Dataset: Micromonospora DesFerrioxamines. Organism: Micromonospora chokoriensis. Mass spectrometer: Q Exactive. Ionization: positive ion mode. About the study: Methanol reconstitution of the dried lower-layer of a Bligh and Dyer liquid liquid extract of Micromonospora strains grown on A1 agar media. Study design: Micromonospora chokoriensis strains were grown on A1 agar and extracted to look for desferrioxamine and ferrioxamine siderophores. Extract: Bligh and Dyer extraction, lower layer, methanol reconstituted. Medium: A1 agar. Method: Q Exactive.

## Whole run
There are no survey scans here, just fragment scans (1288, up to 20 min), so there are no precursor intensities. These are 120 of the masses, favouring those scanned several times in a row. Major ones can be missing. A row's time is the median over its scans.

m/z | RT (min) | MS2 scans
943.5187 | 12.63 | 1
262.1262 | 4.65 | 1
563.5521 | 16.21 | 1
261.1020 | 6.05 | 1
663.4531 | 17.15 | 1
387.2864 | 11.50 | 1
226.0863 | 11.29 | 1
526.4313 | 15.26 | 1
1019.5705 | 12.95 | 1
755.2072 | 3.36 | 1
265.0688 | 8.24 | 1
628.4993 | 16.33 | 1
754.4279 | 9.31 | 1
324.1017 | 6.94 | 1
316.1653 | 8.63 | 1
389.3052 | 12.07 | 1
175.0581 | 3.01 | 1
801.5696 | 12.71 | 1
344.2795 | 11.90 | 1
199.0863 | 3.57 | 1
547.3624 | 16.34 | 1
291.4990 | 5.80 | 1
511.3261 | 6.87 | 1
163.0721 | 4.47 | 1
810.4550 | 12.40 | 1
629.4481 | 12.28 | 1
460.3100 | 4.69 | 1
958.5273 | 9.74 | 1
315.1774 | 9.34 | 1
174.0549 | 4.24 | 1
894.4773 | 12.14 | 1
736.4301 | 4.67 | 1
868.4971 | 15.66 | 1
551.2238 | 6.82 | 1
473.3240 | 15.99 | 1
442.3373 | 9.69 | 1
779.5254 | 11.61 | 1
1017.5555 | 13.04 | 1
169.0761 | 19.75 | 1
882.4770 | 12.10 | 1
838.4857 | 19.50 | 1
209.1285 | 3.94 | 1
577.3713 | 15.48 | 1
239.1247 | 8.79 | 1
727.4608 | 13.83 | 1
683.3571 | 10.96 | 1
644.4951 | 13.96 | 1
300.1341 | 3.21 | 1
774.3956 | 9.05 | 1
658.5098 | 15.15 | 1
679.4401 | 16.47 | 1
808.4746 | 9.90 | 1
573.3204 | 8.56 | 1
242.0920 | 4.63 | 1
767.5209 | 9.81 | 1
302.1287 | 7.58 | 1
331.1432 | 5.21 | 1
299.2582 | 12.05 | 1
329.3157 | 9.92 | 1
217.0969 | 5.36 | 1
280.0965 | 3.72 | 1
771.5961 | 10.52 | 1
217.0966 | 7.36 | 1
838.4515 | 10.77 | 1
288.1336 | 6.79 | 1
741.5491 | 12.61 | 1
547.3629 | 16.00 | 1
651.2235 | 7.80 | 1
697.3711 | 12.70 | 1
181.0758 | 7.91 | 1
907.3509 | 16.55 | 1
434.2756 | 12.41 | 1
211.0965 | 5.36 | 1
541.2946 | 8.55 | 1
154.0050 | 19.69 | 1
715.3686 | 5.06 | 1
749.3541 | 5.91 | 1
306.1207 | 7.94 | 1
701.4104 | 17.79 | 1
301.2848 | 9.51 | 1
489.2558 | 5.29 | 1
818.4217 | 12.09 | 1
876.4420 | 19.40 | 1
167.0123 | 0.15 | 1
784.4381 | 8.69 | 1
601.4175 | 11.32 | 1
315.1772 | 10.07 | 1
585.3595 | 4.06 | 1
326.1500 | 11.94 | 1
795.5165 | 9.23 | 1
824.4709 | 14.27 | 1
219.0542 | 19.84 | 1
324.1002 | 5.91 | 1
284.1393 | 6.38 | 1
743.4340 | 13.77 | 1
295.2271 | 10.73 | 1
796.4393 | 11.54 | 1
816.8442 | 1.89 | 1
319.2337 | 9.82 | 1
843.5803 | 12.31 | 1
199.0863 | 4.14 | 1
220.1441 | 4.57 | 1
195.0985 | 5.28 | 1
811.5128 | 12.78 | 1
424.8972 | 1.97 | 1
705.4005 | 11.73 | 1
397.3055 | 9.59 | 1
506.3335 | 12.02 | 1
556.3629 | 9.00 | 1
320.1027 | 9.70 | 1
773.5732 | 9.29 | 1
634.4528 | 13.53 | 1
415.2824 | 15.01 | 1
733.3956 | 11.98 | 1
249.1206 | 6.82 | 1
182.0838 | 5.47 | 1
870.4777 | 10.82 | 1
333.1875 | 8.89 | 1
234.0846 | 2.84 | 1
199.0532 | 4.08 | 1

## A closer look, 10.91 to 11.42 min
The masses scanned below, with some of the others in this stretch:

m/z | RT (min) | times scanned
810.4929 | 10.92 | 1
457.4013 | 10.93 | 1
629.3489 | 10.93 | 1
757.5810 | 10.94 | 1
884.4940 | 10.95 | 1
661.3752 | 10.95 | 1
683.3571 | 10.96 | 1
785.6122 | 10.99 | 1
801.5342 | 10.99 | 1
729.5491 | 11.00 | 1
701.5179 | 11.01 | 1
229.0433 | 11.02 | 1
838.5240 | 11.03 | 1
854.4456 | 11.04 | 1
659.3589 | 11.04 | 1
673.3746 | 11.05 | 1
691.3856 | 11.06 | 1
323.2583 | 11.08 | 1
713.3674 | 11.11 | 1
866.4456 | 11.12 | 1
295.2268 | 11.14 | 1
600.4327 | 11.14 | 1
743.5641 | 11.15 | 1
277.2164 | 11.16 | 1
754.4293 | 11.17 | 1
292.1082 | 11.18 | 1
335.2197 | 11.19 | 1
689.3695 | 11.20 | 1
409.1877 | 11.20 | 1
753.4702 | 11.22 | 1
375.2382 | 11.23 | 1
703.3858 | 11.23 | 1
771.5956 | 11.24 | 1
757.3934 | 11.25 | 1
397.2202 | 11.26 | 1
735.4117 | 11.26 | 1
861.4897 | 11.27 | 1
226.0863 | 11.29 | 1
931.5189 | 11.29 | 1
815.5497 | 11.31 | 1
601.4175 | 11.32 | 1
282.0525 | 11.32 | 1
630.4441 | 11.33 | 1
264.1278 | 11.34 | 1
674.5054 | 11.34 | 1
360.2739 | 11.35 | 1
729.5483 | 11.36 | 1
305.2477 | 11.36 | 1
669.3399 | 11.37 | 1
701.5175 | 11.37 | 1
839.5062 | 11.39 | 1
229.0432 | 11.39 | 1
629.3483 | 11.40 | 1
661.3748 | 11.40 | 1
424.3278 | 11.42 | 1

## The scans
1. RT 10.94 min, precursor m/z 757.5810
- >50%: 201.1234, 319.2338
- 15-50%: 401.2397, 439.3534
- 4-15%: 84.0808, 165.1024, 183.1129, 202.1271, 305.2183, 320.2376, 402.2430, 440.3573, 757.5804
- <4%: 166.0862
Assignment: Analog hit: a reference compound | CCCCCCCCCCCCCC(=O)N(O)CCCCCNC(=O)CCC(=O)N(O)CCCCCNC(=O)CCC(=O)N(O)CCCCCN | [M+H]+ | delta +28.0313 | +C2H4. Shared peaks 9, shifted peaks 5. Formula C39H76N6O8, [M+H]+. Reads as C2H4 more (chain two carbons longer, or two methyls). The link is tentative.
Assigned peaks: 757.5804 precursor | 439.3534 C25H47N2O4+ | 401.2397 C18H33N4O6+ | 201.1234 C9H17N2O3+ | 183.1129 C9H15N2O2+ | 165.1024 C9H13N2O+

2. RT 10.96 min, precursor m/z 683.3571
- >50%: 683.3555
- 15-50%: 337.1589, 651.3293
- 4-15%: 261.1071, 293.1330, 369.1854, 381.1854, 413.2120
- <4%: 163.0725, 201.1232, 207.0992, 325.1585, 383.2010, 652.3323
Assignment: Losses from the precursor: CH4O to 651.3293.

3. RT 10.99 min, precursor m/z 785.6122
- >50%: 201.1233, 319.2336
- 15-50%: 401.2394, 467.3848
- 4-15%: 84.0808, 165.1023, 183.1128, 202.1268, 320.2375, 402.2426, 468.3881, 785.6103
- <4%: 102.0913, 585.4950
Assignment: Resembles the [M+H]+ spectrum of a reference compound (CCCCCCCCCCCCCC(=O)N(O)CCCCCNC(=O)CCC(=O)N(O)CCCCCNC(=O)CCC(=O)N(O)CCCCCN, m/z 729.5484); the precursor differs by +C4H8. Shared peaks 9, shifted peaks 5. Formula C41H80N6O8, [M+H]+. Reads as C4H8 more (longer chain). The formula is firmer than the structure.
Assigned peaks: 785.6103 precursor | 467.3848 C27H51N2O4+ | 401.2394 C18H33N4O6+ | 201.1233 C9H17N2O3+ | 183.1128 C9H15N2O2+ | 165.1023 C9H13N2O+

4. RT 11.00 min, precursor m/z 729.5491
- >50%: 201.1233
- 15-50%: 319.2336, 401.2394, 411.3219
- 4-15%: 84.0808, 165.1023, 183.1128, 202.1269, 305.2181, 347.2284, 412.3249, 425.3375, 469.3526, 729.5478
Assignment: [M+H]+ of C37H72N6O8; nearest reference O=C(CCC(=O)NCCCCCN(O)C(=O)CCC(=O)NCCCCCN(O)C(=O)CCCCCCCCCCCCC)N(O)CCCCCN, or a close isomer. Chain isomers are possible.
Assigned peaks: 729.5478 precursor | 411.3219 C23H43N2O4+ | 401.2394 C18H33N4O6+ | 201.1233 C9H17N2O3+ | 183.1128 C9H15N2O2+ | 165.1023 C9H13N2O+

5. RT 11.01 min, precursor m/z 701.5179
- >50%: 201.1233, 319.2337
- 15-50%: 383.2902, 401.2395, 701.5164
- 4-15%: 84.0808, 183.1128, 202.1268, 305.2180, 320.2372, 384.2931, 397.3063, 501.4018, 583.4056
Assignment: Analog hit: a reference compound | CCCCCCCCCCCCCC(=O)N(O)CCCCCNC(=O)CCC(=O)N(O)CCCCCNC(=O)CCC(=O)N(O)CCCCCN | [M+H]+ | delta -28.0313 | -C2H4. 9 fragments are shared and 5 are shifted. Ion C35H69N6O8+, neutral C35H68N6O8. Reads as C2H4 fewer (chain two carbons shorter). The formula is firmer than the structure.
Assigned peaks: 701.5164 precursor | 583.4056 C30H55N4O7+ loss of C5H14N2O | 401.2395 C18H33N4O6+ | 201.1233 C9H17N2O3+ | 183.1128 C9H15N2O2+

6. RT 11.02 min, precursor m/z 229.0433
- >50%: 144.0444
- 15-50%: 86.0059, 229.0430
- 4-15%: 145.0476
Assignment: Likely formula C12H8N2OS ([M+H]+, ion C12H9N2OS+). Likely class: Indoles and derivatives.
Assigned peaks: 229.0430 precursor | 144.0444 C9H6NO+ loss of C3H3NS | 86.0059 C3H4NS+ loss of C9H5NO

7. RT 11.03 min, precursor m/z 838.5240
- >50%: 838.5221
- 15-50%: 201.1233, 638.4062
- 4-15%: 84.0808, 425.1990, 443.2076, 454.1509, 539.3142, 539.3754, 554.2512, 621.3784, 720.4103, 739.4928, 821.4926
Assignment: Fragments with one fitting formula: 84.0808 C5H10N+. Often a marker: 84.0808 (lysine or pipecolate immonium); isomers are possible.

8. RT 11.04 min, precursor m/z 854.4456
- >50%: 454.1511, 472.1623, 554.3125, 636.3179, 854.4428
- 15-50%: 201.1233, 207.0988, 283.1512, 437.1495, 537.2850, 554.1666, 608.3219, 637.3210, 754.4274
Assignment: Not annotated.

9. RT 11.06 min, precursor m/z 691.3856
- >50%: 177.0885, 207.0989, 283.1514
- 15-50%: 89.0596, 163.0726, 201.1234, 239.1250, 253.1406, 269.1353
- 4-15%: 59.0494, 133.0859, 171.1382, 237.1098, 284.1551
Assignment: Fragments with one fitting formula: 171.1382 C10H19O2+, 133.0859 C6H13O3+, 89.0596 C4H9O2+, 59.0494 C3H7O+. Often a marker: 89.0596 (polyethylene glycol unit); isomers are possible.

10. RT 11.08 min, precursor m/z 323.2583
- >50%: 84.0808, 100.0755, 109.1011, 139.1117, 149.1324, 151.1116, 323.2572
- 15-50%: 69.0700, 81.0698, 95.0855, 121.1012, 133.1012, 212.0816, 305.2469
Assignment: Losses from the precursor: H2O to 305.2469. Fragments with one fitting formula: 149.1324 C11H17+, 133.1012 C10H13+, 121.1012 C9H13+, 109.1011 C8H13+, 95.0855 C7H11+, 84.0808 C5H10N+, 81.0698 C6H9+, 69.0700 C5H9+. Often a marker: 84.0808 (lysine or pipecolate immonium); isomers are possible.

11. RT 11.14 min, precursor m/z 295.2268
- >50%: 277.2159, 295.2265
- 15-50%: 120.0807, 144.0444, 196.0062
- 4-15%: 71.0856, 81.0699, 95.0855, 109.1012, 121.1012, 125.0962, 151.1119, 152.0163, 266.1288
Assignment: Losses from the precursor: H2O to 277.2159. Fragments with one fitting formula: 151.1119 C10H15O+, 125.0962 C8H13O+, 121.1012 C9H13+, 109.1012 C8H13+, 95.0855 C7H11+, 81.0699 C6H9+, 71.0856 C5H11+.

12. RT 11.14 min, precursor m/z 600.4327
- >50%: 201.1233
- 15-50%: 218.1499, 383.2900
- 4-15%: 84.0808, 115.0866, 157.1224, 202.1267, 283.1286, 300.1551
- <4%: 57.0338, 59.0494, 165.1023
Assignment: Tentative composition C30H58N5O7+.
Assigned peaks: 383.2900 C21H39N2O4+ | 300.1551 C13H22N3O5+ | 283.1286 C13H19N2O5+ | 218.1499 C9H20N3O3+ | 201.1233 C9H17N2O3+ | 157.1224 C9H17O2+ | 115.0866 C5H11N2O+ | 84.0808 C5H10N+

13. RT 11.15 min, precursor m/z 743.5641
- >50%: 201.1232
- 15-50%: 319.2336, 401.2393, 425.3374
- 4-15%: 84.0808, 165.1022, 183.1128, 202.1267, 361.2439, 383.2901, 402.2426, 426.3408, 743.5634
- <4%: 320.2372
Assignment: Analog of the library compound (CCCCCCCCCCCCCC(=O)N(O)CCCCCNC(=O)CCC(=O)N(O)CCCCCNC(=O)CCC(=O)N(O)CCCCCN); mass difference +14.0157, +CH2. (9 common, 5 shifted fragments) Likely C38H74N6O8, observed as [M+H]+. Reads as one more CH2 (methylated form or homolog). The formula is firmer than the structure.
Assigned peaks: 743.5634 precursor | 425.3374 C24H45N2O4+ | 401.2393 C18H33N4O6+ | 201.1232 C9H17N2O3+ | 183.1128 C9H15N2O2+ | 165.1022 C9H13N2O+

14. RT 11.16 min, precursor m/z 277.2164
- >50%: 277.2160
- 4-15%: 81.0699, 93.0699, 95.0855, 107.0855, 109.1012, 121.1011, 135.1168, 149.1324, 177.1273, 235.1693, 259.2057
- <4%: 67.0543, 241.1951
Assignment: The ion is C18H29O2+.
Assigned peaks: 277.2160 precursor | 259.2057 C18H27O+ loss of H2O | 241.1951 C18H25+ loss of 2 H2O | 235.1693 C15H23O2+ loss of C3H6 | 177.1273 C12H17O+ loss of C6H12O | 149.1324 C11H17+ loss of C7H12O2 | 135.1168 C10H15+ loss of C8H14O2 | 121.1011 C9H13+ loss of C9H16O2 | 109.1012 C8H13+ loss of C10H16O2 | 107.0855 C8H11+ loss of C10H18O2 | 95.0855 C7H11+ loss of C11H18O2 | 93.0699 C7H9+ loss of C11H20O2 | 81.0699 C6H9+ loss of C12H20O2 | 67.0543 C5H7+

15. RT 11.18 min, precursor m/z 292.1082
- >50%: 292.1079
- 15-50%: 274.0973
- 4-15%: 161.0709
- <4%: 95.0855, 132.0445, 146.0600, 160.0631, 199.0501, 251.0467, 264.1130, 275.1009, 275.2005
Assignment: Likely formula C17H13N3O2 ([M+H]+, ion C17H14N3O2+). Likely class: Diazanaphthalenes.
Assigned peaks: 292.1079 precursor | 274.0973 C17H12N3O+ loss of H2O | 264.1130 C16H14N3O+ loss of CO | 199.0501 C11H7N2O2+ loss of C6H7N | 161.0709 C9H9N2O+ loss of C8H5NO | 146.0600 C9H8NO+ loss of C8H6N2O | 132.0445 C8H6NO+ loss of C9H8N2O
Structure candidates for C17H13N3O2 [M+H]+, most likely first: O=C1Nc2ccccc2C1Cc1nc2ccccc2c(=O)[nH]1 (in silico): 0.16 | O=c1c2ccccc2nc2n1C1Nc3ccccc3C1(O)C2: 0.05 | other: 0.79

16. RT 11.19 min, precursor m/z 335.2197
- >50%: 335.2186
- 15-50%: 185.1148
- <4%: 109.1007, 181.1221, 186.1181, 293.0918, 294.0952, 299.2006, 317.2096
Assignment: Tentative composition C18H32NaO4+.
Assigned peaks: 335.2186 precursor | 317.2096 C18H30NaO3+ loss of H2O | 185.1148 C8H18NaO3+ loss of C10H14O | 181.1221 C11H17O2+ loss of C7H15NaO2

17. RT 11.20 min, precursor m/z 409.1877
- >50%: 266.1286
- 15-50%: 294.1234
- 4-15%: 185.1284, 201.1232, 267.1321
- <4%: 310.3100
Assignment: Tentative composition C22H25N4O4+.
Assigned peaks: 294.1234 C17H16N3O2+ loss of C5H9NO2 | 266.1286 C16H16N3O+ loss of C6H9NO3 | 201.1232 C9H17N2O3+ | 185.1284 C9H17N2O2+

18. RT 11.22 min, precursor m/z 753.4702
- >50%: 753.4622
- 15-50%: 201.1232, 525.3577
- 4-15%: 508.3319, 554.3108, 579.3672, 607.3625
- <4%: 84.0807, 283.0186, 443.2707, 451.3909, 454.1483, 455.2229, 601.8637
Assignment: Fragments with one fitting formula: 84.0807 C5H10N+.

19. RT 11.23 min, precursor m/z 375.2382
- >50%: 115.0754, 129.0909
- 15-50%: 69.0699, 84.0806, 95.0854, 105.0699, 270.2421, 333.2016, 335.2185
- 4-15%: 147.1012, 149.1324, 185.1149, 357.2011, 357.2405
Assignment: Fragments with one fitting formula: 149.1324 C11H17+, 115.0754 C6H11O2+, 105.0699 C8H9+, 95.0854 C7H11+, 84.0806 C5H10N+, 69.0699 C5H9+. Often a marker: 84.0806 (lysine or pipecolate immonium); isomers are possible.

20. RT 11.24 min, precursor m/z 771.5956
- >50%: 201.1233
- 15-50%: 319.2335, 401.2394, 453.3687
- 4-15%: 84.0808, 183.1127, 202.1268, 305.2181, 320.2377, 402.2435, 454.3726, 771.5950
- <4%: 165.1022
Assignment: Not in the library, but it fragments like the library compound (CCCCCCCCCCCCCC(=O)N(O)CCCCCNC(=O)CCC(=O)N(O)CCCCCNC(=O)CCC(=O)N(O)CCCCCN) offset by +42.0470 = +C3H6. 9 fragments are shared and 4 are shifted. So [M+H]+ of C40H78N6O8. Likely change: C3H6 more (longer chain). The formula is firmer than the structure.
Assigned peaks: 771.5950 precursor | 453.3687 C26H49N2O4+ | 401.2394 C18H33N4O6+ | 201.1233 C9H17N2O3+ | 183.1127 C9H15N2O2+ | 165.1022 C9H13N2O+

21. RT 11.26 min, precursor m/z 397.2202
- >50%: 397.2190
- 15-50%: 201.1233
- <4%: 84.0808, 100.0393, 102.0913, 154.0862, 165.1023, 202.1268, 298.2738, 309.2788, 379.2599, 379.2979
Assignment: Fragments with one fitting formula: 165.1023 C9H13N2O+, 102.0913 C5H12NO+, 100.0393 C4H6NO2+, 84.0808 C5H10N+. Often a marker: 84.0808 (lysine or pipecolate immonium); isomers are possible.

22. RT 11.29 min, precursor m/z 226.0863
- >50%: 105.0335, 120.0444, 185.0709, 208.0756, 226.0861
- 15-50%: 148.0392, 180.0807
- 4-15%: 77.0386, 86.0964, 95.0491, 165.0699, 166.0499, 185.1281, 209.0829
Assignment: The ion is C14H12NO2+.
Assigned peaks: 226.0861 precursor | 208.0756 C14H10NO+ loss of H2O | 180.0807 C13H10N+ loss of CH2O2 | 165.0699 C13H9+ loss of CH3NO2 | 148.0392 C8H6NO2+ loss of C6H6 | 120.0444 C7H6NO+ loss of C7H6O | 105.0335 C7H5O+ loss of C7H7NO | 95.0491 C6H7O+ loss of C8H5NO | 77.0386 C6H5+ loss of C8H7NO2

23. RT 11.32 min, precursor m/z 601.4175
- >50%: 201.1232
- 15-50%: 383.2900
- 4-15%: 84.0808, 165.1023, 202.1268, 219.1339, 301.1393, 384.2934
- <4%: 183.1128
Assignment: Likely formula C30H56N4O8 ([M+H]+, ion C30H57N4O8+). Likely class: Fatty Acyls.
Assigned peaks: 383.2900 C21H39N2O4+ | 301.1393 C13H21N2O6+ | 219.1339 C9H19N2O4+ | 201.1232 C9H17N2O3+ | 165.1023 C9H13N2O+ | 84.0808 C5H10N+
Structure candidates for C30H56N4O8 [M+H]+, most likely first: tenacibactin H, CC(C)CCCCCCCCC(=O)N(O)CCCCCNC(=O)CCC(=O)N(O)CCCCCNC(=O)CCC(=O)O: 0.09 | CCCCCCCCCCCC(=O)N(O)CCCCCNC(=O)CCC(=O)N(O)CCCCCNC(=O)CCC(=O)O (in silico): 0.03 | other: 0.88

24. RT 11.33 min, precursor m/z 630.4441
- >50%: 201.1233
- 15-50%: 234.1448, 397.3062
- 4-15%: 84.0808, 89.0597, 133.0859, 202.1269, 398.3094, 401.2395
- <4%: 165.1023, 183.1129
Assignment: Likely formula C31H59N5O8 ([M+H]+, ion C31H60N5O8+). Likely class: Fatty Acyls.
Assigned peaks: 401.2395 C18H33N4O6+ | 397.3062 C22H41N2O4+ | 234.1448 C9H20N3O4+ | 201.1233 C9H17N2O3+ | 84.0808 C5H10N+
Structure candidates for C31H59N5O8 [M+H]+, most likely first: CC(C)CCCCCCCCCC(=O)N(O)CCCCCNC(=O)CCC(=O)N(O)CCCCCNC(=O)CCC(=O)NO (in silico): 0.14 | CCCCCCCCCCCCC(=O)N(O)CCCCCNC(=O)CCC(=O)N(O)CCCCCNC(=O)CCC(=O)NO (in silico): 0.07 | other: 0.79

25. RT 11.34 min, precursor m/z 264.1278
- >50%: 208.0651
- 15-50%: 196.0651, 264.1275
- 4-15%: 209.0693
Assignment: Likely formula C12H17N5S ([M+H]+, ion C12H18N5S+). Likely class: Imidazopyrimidines.
Assigned peaks: 264.1275 precursor | 208.0651 C8H10N5S+ loss of C4H8 | 196.0651 C7H10N5S+ loss of C5H8
Structure candidates for C12H17N5S [M+H]+, most likely first: CSc1nc(NCC=C(C)C)c2ncn(C)c2n1: 0.50 | CSc1nc(NCC=C(C)C)c2c(ncn2C)n1: 0.09 | CSc1nc(NCC=C(C)C)c2n[nH]c(C)c2n1: 0.03 | other: 0.38

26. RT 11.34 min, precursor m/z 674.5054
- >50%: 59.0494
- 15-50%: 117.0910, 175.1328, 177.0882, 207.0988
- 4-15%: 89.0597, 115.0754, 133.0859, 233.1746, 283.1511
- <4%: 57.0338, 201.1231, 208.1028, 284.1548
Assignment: PPG (11), CC(O)COC(C)COC(C)COC(C)COC(C)COC(C)COC(C)COC(C)COC(C)COC(C)COC(C)CO; C33H68O12, [M+NH4]+. No standard was run. Likely class: Organooxygen compounds.
Assigned peaks: 233.1746 C12H25O4+ | 175.1328 C9H19O3+ | 133.0859 C6H13O3+ | 117.0910 C6H13O2+ | 115.0754 C6H11O2+ | 89.0597 C4H9O2+ (piece *COC(C)CO) | 59.0494 C3H7O+
Structure candidates for C33H68O12 [M+NH4]+, most likely first: PPG (11), CC(O)COC(C)COC(C)COC(C)COC(C)COC(C)COC(C)COC(C)COC(C)COC(C)COC(C)CO: 0.90 | other: 0.10

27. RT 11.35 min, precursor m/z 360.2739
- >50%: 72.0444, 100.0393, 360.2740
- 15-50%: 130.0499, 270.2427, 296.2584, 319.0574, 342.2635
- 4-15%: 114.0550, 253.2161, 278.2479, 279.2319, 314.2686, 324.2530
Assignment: Likely formula C19H37NO5 ([M+H]+, ion C19H38NO5+).
Assigned peaks: 360.2740 precursor | 342.2635 C19H36NO4+ loss of H2O | 324.2530 C19H34NO3+ loss of 2 H2O | 314.2686 C18H36NO3+ loss of CH2O2 | 296.2584 C18H34NO2+ loss of CH2O2 + H2O | 279.2319 C18H31O2+ | 278.2479 C18H32NO+ | 270.2427 C16H32NO2+ loss of C3H6O3 | 253.2161 C16H29O2+ loss of C3H9NO3 | 130.0499 C5H8NO3+ | 114.0550 C5H8NO2+ | 100.0393 C4H6NO2+ | 72.0444 C3H6NO+

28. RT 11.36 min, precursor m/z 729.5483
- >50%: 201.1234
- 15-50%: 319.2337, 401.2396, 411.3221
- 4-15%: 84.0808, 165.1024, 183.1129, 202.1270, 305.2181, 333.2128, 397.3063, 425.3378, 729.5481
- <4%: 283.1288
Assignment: C37H72N6O8, [M+H]+: C(CCCCCCCC)CCCCC(=O)N(O)CCCCCNC(=O)CCC(=O)N(O)CCCCCNC(=O)CCC(=O)N(O)CCCCCN or an isomer (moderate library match). The spectrum does not place double bonds or branches.
Assigned peaks: 729.5481 precursor | 411.3221 C23H43N2O4+ | 401.2396 C18H33N4O6+ | 201.1234 C9H17N2O3+ | 183.1129 C9H15N2O2+ | 165.1024 C9H13N2O+

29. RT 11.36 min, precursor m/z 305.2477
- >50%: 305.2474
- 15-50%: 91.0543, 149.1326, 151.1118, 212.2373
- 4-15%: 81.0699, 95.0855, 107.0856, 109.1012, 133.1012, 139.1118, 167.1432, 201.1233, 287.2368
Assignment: The ion is C20H33O2+.
Assigned peaks: 305.2474 precursor | 287.2368 C20H31O+ loss of H2O | 167.1432 C11H19O+ loss of C9H14O | 151.1118 C10H15O+ loss of C10H18O | 149.1326 C11H17+ loss of C9H16O2 | 139.1118 C9H15O+ loss of C11H18O | 133.1012 C10H13+ loss of C10H20O2 | 109.1012 C8H13+ loss of C12H20O2 | 107.0856 C8H11+ loss of C12H22O2 | 95.0855 C7H11+ | 91.0543 C7H7+ | 81.0699 C6H9+

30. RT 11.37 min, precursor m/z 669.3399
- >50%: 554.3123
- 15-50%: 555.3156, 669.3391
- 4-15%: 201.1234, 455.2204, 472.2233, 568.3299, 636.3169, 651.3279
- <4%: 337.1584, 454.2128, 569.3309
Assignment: Losses from the precursor: H2O to 651.3279.

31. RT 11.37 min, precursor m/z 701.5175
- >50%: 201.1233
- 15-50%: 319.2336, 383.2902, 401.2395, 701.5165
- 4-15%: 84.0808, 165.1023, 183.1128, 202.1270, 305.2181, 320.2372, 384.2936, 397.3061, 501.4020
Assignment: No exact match. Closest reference: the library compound, CCCCCCCCCCCCCC(=O)N(O)CCCCCNC(=O)CCC(=O)N(O)CCCCCNC(=O)CCC(=O)N(O)CCCCCN ([M+H]+ 729.5484), shifted by -28.0313 (-C2H4). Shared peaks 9, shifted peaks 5. So [M+H]+ of C35H68N6O8. Most simply C2H4 fewer (chain two carbons shorter), position undetermined. The link is tentative.
Assigned peaks: 701.5165 precursor | 401.2395 C18H33N4O6+ | 201.1233 C9H17N2O3+ | 183.1128 C9H15N2O2+ | 165.1023 C9H13N2O+

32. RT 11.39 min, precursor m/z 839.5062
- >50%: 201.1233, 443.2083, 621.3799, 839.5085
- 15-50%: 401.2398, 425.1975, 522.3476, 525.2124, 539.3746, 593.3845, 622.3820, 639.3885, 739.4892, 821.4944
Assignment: Losses from the precursor: H2O to 821.4944.

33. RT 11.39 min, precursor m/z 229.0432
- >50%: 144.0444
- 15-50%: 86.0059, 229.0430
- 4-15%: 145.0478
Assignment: [M+H]+ of C12H8N2OS, probably Indothiazinone, O=C(c1nccs1)c1c[nH]c2ccccc12. Likely class: Indoles and derivatives.
Assigned peaks: 229.0430 precursor | 144.0444 C9H6NO+ (piece *C(=O)c1c[nH]c2ccccc12) | 86.0059 C3H4NS+ loss of C9H5NO
Structure candidates for C12H8N2OS [M+H]+, most likely first: Indothiazinone, O=C(c1nccs1)c1c[nH]c2ccccc12: 0.80 | other: 0.20

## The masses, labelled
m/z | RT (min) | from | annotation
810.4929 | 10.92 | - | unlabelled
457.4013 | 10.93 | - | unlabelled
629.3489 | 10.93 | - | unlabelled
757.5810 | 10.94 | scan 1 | probably C39H76N6O8 [M+H]+
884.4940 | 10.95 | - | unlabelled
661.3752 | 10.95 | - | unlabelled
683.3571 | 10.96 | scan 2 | unlabelled
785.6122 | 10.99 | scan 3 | probably C41H80N6O8 [M+H]+
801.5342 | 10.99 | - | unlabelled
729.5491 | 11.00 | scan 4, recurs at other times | tentatively CCCCCCCCCCCCCC(=O)N(O)CCCCCNC(=O)CCC(=O)N(O)CCCCCNC(=O)CCC(=O)N(O)CCCCCN or an isomer, C37H72N6O8 [M+H]+ (perhaps background, or a peak's tail)
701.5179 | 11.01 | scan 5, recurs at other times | probably C35H68N6O8 [M+H]+ (perhaps background, or a peak's tail)
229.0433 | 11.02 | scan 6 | probably C12H8N2OS [M+H]+
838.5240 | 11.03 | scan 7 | unlabelled
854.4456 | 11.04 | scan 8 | unlabelled
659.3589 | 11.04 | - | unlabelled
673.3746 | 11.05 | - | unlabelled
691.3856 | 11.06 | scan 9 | unlabelled
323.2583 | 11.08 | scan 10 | unlabelled
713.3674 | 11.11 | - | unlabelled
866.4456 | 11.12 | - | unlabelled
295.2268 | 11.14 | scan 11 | unlabelled
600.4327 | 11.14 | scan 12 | tentatively C30H58N5O7+
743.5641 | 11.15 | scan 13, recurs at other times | probably C38H74N6O8 [M+H]+ (perhaps background, or a peak's tail)
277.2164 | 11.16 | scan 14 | C18H29O2+
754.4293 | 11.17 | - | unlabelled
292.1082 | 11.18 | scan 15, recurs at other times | probably C17H13N3O2 [M+H]+ (perhaps background, or a peak's tail)
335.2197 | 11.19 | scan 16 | tentatively C18H32NaO4+
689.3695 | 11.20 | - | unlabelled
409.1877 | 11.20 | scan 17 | tentatively C22H25N4O4+
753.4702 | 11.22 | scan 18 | unlabelled
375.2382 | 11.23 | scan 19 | unlabelled
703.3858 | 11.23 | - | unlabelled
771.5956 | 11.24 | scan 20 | probably C40H78N6O8 [M+H]+
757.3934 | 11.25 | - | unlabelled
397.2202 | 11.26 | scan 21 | unlabelled
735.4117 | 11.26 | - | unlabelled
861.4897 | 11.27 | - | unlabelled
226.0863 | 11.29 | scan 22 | C14H12NO2+
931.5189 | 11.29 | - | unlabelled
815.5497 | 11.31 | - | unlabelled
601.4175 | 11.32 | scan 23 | probably C30H56N4O8 [M+H]+
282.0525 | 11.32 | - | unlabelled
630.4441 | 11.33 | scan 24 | probably C31H59N5O8 [M+H]+
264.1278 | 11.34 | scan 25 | probably C12H17N5S [M+H]+
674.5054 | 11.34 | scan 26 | PPG (11), C33H68O12 [M+NH4]+, usually a lab contaminant
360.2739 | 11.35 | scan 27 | probably C19H37NO5 [M+H]+
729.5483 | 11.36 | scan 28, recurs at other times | tentatively CCCCCCCCCCCCCC(=O)N(O)CCCCCNC(=O)CCC(=O)N(O)CCCCCNC(=O)CCC(=O)N(O)CCCCCN or an isomer, C37H72N6O8 [M+H]+ (perhaps background, or a peak's tail)
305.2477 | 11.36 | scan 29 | C20H33O2+
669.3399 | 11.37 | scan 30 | unlabelled
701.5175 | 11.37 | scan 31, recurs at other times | probably C35H68N6O8 [M+H]+ (perhaps background, or a peak's tail)
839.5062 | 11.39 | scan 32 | unlabelled
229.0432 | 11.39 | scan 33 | likely Indothiazinone, C12H8N2OS [M+H]+
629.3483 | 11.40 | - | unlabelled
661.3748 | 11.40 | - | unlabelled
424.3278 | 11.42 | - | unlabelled